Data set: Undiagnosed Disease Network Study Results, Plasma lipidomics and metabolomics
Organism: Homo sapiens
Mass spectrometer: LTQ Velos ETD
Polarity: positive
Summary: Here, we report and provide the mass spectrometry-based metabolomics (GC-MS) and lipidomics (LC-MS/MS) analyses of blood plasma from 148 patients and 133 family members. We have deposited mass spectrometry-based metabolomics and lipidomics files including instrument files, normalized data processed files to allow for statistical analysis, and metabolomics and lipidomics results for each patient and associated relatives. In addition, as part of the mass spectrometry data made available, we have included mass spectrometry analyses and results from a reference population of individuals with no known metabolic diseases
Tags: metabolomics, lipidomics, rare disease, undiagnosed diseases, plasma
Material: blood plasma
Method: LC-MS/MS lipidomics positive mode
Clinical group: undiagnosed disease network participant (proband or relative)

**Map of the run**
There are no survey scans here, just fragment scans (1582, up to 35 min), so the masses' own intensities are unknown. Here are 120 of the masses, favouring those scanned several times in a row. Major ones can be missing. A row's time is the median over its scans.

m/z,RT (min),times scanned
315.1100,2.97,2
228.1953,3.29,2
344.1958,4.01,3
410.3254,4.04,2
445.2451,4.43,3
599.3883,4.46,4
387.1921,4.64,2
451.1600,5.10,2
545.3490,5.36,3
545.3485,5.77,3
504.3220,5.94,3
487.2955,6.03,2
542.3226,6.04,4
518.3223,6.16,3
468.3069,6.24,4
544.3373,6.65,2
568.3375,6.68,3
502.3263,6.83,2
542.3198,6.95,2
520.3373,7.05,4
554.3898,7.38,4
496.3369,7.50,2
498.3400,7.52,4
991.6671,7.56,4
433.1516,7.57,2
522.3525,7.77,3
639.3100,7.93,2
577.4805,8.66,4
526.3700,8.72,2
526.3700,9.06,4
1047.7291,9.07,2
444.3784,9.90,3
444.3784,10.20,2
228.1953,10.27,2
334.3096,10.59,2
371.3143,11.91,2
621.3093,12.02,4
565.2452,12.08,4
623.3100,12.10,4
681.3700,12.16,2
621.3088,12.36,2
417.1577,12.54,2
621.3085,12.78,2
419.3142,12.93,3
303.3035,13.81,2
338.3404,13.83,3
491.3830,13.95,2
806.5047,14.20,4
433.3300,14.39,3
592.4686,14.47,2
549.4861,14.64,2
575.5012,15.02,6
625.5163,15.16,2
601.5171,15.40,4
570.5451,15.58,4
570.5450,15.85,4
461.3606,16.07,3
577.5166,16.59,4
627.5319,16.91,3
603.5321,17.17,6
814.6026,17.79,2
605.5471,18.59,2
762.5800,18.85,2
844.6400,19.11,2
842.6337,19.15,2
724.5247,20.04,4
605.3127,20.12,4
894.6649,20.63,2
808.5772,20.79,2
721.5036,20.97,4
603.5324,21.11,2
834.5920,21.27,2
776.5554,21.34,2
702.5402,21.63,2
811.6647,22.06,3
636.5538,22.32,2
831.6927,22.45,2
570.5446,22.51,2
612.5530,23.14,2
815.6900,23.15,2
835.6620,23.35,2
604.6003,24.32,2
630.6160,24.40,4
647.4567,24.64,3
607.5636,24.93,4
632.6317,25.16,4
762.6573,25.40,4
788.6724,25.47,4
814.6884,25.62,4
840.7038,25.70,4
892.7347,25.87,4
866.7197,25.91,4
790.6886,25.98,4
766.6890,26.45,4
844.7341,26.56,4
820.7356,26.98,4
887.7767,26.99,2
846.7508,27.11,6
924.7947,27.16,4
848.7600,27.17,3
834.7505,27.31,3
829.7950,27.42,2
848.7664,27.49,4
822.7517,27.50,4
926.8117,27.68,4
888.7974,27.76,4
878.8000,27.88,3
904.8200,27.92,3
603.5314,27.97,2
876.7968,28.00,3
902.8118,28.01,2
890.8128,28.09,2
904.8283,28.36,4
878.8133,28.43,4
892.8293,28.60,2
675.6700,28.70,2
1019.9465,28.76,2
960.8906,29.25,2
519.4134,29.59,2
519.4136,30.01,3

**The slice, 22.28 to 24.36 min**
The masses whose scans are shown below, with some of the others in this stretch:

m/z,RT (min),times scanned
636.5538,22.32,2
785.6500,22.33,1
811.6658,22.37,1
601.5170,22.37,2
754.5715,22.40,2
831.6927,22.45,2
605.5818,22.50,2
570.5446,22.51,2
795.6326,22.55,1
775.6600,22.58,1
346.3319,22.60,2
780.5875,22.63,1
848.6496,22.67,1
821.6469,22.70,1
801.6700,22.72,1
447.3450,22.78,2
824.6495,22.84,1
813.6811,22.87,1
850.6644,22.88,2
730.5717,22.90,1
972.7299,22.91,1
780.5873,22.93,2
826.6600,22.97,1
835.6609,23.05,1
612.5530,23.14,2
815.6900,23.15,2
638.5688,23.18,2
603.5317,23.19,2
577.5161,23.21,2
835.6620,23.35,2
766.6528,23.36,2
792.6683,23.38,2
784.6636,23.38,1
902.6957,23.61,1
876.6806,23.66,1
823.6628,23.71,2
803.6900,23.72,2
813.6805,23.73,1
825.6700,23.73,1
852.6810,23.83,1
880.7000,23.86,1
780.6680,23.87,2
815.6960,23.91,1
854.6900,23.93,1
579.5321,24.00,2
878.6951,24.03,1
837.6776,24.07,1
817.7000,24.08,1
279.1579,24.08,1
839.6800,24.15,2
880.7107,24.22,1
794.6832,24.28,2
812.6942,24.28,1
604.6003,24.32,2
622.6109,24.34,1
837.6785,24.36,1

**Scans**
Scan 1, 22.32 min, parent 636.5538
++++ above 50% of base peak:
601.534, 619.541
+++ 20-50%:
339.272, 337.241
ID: Best ion formula, uncertain: C39H74NO5+. Some main peaks are unassigned, so the spectrum may be mixed.

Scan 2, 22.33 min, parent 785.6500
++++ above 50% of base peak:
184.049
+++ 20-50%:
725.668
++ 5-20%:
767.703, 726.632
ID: Probably SM 40:2;O2, C45H89N2O6P, as [M+H]+. A better scan would help confirm this.

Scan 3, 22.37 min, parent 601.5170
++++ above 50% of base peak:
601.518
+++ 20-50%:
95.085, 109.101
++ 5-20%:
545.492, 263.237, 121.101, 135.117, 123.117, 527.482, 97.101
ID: Best ion formula, uncertain: C39H69O4+.
Peaks: 95.085 C7H11+; 97.101 C7H13+; 109.101 C8H13+; 121.101 C9H13+; 123.117 C9H15+; 135.117 C10H15+; 263.237 C18H31O+; 527.482 C36H63O2+; 545.492 C36H65O3+; 601.518 C39H69O4+ (precursor)

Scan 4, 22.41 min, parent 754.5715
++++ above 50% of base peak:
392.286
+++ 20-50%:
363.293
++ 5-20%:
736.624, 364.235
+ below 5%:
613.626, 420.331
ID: Ion formula C43H81NO7P+; adduct and structure open. A better scan would help confirm this.

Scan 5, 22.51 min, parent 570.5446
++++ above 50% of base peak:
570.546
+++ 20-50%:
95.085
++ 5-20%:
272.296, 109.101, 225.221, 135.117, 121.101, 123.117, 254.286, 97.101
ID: Best ion formula, uncertain: C35H72NO4+. A better scan would help confirm this.
Peaks: 95.085 C7H11+; 97.101 C7H13+; 109.101 C8H13+; 121.101 C9H13+; 123.117 C9H15+; 135.117 C10H15+; 225.221 C15H29O+; 570.546 C35H72NO4+ (precursor)

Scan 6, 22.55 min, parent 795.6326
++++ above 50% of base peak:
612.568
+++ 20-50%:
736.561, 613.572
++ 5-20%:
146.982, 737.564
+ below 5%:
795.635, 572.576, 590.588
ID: Likely formula C44H89N2O6P ([M+Na]+, ion C44H89N2NaO6P+). Class: Sphingolipids.
Peaks: 146.982 C2H5NaO4P+; 736.561 C41H80NNaO6P+; 795.635 C44H89N2NaO6P+ (precursor)

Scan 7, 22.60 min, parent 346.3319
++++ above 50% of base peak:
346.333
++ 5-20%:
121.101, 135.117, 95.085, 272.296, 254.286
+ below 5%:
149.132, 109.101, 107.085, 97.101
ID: Fragments with one fitting formula: 135.117 C10H15+, 121.101 C9H13+, 109.101 C8H13+, 107.085 C8H11+, 97.101 C7H13+, 95.085 C7H11+.

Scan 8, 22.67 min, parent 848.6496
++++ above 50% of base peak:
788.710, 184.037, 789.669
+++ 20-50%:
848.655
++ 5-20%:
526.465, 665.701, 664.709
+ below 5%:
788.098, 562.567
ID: Best ion formula, uncertain: C50H91NO7P+. A better scan would help confirm this. Some main peaks are unassigned, so the spectrum may be mixed.

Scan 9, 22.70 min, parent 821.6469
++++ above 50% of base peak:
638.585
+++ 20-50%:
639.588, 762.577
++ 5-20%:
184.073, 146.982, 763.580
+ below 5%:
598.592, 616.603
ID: Likely formula C46H91N2O6P ([M+Na]+, ion C46H91N2NaO6P+). Class: Sphingolipids.
Peaks: 146.982 C2H5NaO4P+; 762.577 C43H82NNaO6P+

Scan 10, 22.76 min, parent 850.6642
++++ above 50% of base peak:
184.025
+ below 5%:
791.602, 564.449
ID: Ion formula C50H93NO7P+; adduct and structure open. A better scan would help confirm this.

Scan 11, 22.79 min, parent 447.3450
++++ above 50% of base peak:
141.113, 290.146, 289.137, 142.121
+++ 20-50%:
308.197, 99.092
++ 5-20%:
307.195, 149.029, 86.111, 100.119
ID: Best ion formula, uncertain: C28H47O4+. A better scan would help confirm this. Some main peaks are unassigned, so the spectrum may be mixed.

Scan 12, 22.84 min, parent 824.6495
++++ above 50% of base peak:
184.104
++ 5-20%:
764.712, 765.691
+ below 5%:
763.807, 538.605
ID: Best ion formula, uncertain: C48H91NO7P+. Some main peaks are unassigned, so the spectrum may be mixed.

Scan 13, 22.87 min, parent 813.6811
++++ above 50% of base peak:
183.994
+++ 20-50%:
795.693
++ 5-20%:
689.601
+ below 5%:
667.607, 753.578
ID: Best ion formula, uncertain: C47H94N2O6P+. A better scan would help confirm this.

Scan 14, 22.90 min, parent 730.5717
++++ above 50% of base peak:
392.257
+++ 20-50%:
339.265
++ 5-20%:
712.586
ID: Ion formula C41H81NO7P+; adduct and structure open. Class: Glycerophospholipids. A better scan would help confirm this.
Peaks: 339.265 C17H40O4P+

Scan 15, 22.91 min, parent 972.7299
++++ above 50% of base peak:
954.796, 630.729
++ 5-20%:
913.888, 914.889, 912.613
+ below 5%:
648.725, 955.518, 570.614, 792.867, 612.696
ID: Best ion formula, uncertain: C54H102NO13+. A better scan would help confirm this.

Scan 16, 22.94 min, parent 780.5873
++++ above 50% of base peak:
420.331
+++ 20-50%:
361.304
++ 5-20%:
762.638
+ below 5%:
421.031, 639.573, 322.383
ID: Best ion formula, uncertain: C45H83NO7P+. A better scan would help confirm this.

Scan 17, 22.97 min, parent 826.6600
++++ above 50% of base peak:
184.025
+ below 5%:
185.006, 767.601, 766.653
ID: Best ion formula, uncertain: C48H91NO7P+. The selected precursor is its M+2 isotope peak.

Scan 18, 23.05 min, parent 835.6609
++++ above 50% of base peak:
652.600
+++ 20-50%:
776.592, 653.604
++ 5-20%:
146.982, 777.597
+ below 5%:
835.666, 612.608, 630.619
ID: Likely formula C47H93N2O6P ([M+Na]+, ion C47H93N2NaO6P+). Class: Sphingolipids.
Peaks: 146.982 C2H5NaO4P+; 776.592 C44H84NNaO6P+; 835.666 C47H93N2NaO6P+ (precursor)

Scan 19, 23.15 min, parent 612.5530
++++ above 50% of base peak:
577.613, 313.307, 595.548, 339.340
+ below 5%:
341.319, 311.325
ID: Ion formula C37H74NO5+; adduct and structure open. A better scan would help confirm this.

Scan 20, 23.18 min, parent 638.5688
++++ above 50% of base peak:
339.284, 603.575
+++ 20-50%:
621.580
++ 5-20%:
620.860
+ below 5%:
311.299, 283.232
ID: Best ion formula, uncertain: C39H76NO5+. Some main peaks are unassigned, so the spectrum may be mixed.

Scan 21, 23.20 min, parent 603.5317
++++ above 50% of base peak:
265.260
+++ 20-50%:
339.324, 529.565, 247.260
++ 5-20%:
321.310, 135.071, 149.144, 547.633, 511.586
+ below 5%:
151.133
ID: Best ion formula, uncertain: C39H71O4+. Some main peaks are unassigned, so the spectrum may be mixed.

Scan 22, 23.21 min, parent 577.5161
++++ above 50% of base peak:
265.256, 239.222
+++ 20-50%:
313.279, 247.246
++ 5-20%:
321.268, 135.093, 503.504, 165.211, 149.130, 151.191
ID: Best ion formula, uncertain: C37H69O4+. Some main peaks are unassigned, so the spectrum may be mixed.

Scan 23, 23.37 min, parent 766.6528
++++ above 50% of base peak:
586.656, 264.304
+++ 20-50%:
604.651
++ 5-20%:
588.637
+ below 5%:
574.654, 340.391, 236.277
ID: Ion formula C46H88NO7+; adduct and structure open. A better scan would help confirm this. Some main peaks are unassigned, so the spectrum may be mixed.

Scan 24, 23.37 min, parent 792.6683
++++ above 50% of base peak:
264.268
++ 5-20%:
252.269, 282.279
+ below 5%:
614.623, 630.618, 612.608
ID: Probably HexCer 42:2;O2, C48H91NO8, as [M+H-H2O]+.
Peaks: 252.269 C17H34N+; 264.268 C18H34N+; 282.279 C18H36NO+; 614.623 C42H80NO+

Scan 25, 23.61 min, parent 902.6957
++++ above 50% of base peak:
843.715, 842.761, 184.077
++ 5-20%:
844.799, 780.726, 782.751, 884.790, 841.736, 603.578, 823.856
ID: Best ion formula, uncertain: C54H97NO7P+.

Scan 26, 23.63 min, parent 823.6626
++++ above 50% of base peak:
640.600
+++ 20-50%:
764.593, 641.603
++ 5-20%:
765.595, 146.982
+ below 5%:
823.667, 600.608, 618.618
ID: Likely formula C46H93N2O6P ([M+Na]+, ion C46H93N2NaO6P+). Class: Sphingolipids.
Peaks: 146.982 C2H5NaO4P+; 764.593 C43H84NNaO6P+; 823.667 C46H93N2NaO6P+ (precursor)

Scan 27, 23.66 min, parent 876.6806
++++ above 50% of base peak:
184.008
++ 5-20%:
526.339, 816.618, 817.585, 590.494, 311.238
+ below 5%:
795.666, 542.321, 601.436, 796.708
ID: Best ion formula, uncertain: C52H95NO7P+. A better scan would help confirm this.
Peaks: 311.238 C22H31O+; 526.339 C29H51O6P+•

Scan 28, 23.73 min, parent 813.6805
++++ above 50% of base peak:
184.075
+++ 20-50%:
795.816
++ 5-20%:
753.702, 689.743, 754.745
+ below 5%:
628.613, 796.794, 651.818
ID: Lipid SM 42:2;O2 (C47H93N2O6P, [M+H]+); chains and positions are not fixed. A better scan would help confirm this.
Peaks: 184.075 C12H10NO+

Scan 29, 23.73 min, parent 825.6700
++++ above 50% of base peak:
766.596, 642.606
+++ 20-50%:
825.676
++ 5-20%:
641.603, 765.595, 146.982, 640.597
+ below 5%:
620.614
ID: Probably SM 41:1;O2, C46H93N2O6P, as [M+Na]+. The selected precursor is its M+2 isotope peak.

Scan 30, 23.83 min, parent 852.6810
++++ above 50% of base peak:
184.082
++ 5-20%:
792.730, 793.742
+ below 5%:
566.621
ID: Best ion formula, uncertain: C50H95NO7P+. A better scan would help confirm this.

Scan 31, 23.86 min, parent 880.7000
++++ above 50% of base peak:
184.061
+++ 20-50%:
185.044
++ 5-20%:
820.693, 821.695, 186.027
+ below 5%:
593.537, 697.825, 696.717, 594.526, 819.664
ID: Best ion formula, uncertain: C52H97NO7P+. The selected precursor is its M+2 isotope peak.

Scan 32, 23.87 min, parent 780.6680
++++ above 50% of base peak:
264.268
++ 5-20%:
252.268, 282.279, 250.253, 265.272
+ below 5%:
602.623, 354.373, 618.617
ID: Likely formula C47H91NO8 ([M+H-H2O]+, ion C47H90NO7+). Class: Sphingolipids.
Peaks: 250.253 C17H32N+; 252.268 C17H34N+; 264.268 C18H34N+; 282.279 C18H36NO+; 602.623 C41H80NO+

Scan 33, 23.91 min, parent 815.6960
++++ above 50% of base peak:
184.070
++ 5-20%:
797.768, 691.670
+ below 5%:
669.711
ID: Ion formula C47H96N2O6P+; adduct and structure open.

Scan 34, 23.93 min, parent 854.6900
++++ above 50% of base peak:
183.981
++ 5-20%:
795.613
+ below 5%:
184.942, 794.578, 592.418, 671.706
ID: Best ion formula, uncertain: C50H95NO7P+. The selected precursor is its M+2 isotope peak.

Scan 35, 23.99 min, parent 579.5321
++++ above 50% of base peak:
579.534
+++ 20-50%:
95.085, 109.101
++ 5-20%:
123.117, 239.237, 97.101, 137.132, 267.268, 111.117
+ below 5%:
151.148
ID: Best ion formula, uncertain: C37H71O4+.
Peaks: 95.085 C7H11+; 97.101 C7H13+; 109.101 C8H13+; 111.117 C8H15+; 123.117 C9H15+; 137.132 C10H17+; 151.148 C11H19+; 239.237 C16H31O+; 267.268 C18H35O+; 579.534 C37H71O4+ (precursor)

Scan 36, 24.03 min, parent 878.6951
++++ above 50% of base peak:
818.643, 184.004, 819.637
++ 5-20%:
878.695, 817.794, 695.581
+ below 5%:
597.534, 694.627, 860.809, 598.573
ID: Best ion formula, uncertain: C52H97NO7P+. A better scan would help confirm this.

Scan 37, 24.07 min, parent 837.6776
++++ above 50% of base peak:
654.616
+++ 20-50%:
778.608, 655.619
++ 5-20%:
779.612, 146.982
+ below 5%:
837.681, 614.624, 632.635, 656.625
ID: Likely formula C47H95N2O6P ([M+Na]+, ion C47H95N2NaO6P+). Class: Sphingolipids.
Peaks: 146.982 C2H5NaO4P+; 778.608 C44H86NNaO6P+; 837.681 C47H95N2NaO6P+ (precursor)

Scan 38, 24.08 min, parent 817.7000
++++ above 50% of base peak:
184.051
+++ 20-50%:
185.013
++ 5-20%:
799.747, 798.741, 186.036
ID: Best ion formula, uncertain: C47H96N2O6P+. The selected precursor is its M+2 isotope peak.

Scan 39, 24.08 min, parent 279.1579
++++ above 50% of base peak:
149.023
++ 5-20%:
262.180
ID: Likely formula C16H22O4 ([M+H]+, ion C16H23O4+). Class: Benzene and substituted derivatives.
Candidates for C16H22O4 [M+H]+, with the chance of each: Dibutyl phthalate, CCCCOC(=O)c1ccccc1C(=O)OCCCC 0.28; Diisobutyl phthalate, CC(C)COC(=O)c1ccccc1C(=O)OCC(C)C 0.08; Octyl hydrogen phthalate, CCCCCCCCOC(=O)c1ccccc1C(=O)O 0.07; not listed 0.57
Peaks: 149.023 C8H5O3+

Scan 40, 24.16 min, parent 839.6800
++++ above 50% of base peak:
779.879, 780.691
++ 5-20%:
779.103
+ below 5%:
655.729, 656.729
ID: Best ion formula, uncertain: C47H95N2NaO6P+. The selected precursor is its M+2 isotope peak.

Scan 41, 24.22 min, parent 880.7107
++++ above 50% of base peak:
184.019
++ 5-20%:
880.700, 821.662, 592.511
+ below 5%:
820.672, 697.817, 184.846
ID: Ion formula C52H99NO7P+; adduct and structure open. A better scan would help confirm this. Some main peaks are unassigned, so the spectrum may be mixed.

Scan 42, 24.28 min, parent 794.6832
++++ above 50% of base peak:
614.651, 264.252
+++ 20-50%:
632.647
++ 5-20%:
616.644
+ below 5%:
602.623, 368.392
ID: Ion formula C48H92NO7+; adduct and structure open. A better scan would help confirm this. Some main peaks are unassigned, so the spectrum may be mixed.

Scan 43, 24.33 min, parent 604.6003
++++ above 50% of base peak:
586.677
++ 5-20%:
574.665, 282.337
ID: Ion formula C40H78NO2+; adduct and structure open. A better scan would help confirm this. Some main peaks are unassigned, so the spectrum may be mixed.

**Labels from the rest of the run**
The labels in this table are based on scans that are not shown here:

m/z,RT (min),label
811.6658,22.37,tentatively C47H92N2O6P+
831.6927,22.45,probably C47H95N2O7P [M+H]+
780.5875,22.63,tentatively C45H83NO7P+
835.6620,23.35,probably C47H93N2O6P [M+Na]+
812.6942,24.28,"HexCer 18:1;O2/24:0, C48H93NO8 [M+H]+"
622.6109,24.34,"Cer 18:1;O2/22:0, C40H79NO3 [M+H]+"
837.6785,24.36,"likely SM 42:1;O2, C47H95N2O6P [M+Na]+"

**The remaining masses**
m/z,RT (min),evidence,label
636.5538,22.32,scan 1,tentatively C39H74NO5+ (the spectrum may be mixed)
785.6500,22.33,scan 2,"likely SM 40:2;O2, C45H89N2O6P [M+H]+"
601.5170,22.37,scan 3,tentatively C39H69O4+
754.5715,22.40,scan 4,probably C43H81NO7P+
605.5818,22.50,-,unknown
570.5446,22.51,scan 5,tentatively C35H72NO4+
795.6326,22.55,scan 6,probably C44H89N2O6P [M+Na]+
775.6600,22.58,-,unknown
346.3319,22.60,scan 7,unknown
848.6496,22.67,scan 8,tentatively C50H91NO7P+ (the spectrum may be mixed)
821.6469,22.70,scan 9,probably C46H91N2O6P [M+Na]+
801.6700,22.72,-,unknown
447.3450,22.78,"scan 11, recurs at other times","tentatively C28H47O4+ (the spectrum may be mixed) (perhaps background, or a peak's tail)"
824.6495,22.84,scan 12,tentatively C48H91NO7P+ (the spectrum may be mixed)
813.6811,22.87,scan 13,tentatively C47H94N2O6P+
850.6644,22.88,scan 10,probably C50H93NO7P+
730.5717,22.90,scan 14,probably C41H81NO7P+
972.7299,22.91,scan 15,tentatively C54H102NO13+
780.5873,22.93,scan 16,tentatively C45H83NO7P+
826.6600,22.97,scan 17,perhaps an isotope peak of C48H91NO7P+
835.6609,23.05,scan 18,probably C47H93N2O6P [M+Na]+
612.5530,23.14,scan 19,probably C37H74NO5+
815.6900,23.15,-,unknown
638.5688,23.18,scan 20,tentatively C39H76NO5+ (the spectrum may be mixed)
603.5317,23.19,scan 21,tentatively C39H71O4+ (the spectrum may be mixed)
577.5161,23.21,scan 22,tentatively C37H69O4+ (the spectrum may be mixed)
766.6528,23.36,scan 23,probably C46H88NO7+ (the spectrum may be mixed)
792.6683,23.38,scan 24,"likely HexCer 42:2;O2, C48H91NO8 [M+H-H2O]+"
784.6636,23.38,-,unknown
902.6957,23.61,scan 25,tentatively C54H97NO7P+
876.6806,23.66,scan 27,tentatively C52H95NO7P+
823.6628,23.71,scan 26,probably C46H93N2O6P [M+Na]+
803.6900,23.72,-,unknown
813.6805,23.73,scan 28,"likely SM 42:2;O2, C47H93N2O6P [M+H]+"
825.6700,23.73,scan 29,perhaps an isotope peak of C46H93N2NaO6P+
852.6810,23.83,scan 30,tentatively C50H95NO7P+
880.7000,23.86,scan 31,perhaps an isotope peak of C52H97NO7P+
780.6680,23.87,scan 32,probably C47H91NO8 [M+H-H2O]+
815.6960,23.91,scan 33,probably C47H96N2O6P+
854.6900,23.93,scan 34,perhaps an isotope peak of C50H95NO7P+
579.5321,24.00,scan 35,tentatively C37H71O4+
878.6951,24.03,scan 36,tentatively C52H97NO7P+
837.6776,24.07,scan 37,probably C47H95N2O6P [M+Na]+
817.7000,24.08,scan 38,perhaps an isotope peak of C47H96N2O6P+
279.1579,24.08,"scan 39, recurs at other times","probably C16H22O4 [M+H]+ (perhaps background, or a peak's tail)"
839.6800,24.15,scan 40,perhaps an isotope peak of C47H95N2NaO6P+
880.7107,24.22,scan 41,probably C52H99NO7P+ (the spectrum may be mixed)
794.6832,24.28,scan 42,probably C48H92NO7+ (the spectrum may be mixed)
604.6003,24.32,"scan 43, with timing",probably [M+H-H2O]+ of the molecule that gives 622.6109 (Cer 18:1;O2/22:0)

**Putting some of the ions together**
- At 24.34 min, 2 masses probably come from one molecule, Cer 18:1;O2/22:0 (C40H79NO3): 622.6109 [M+H]+ and 604.6003 [M+H-H2O]+.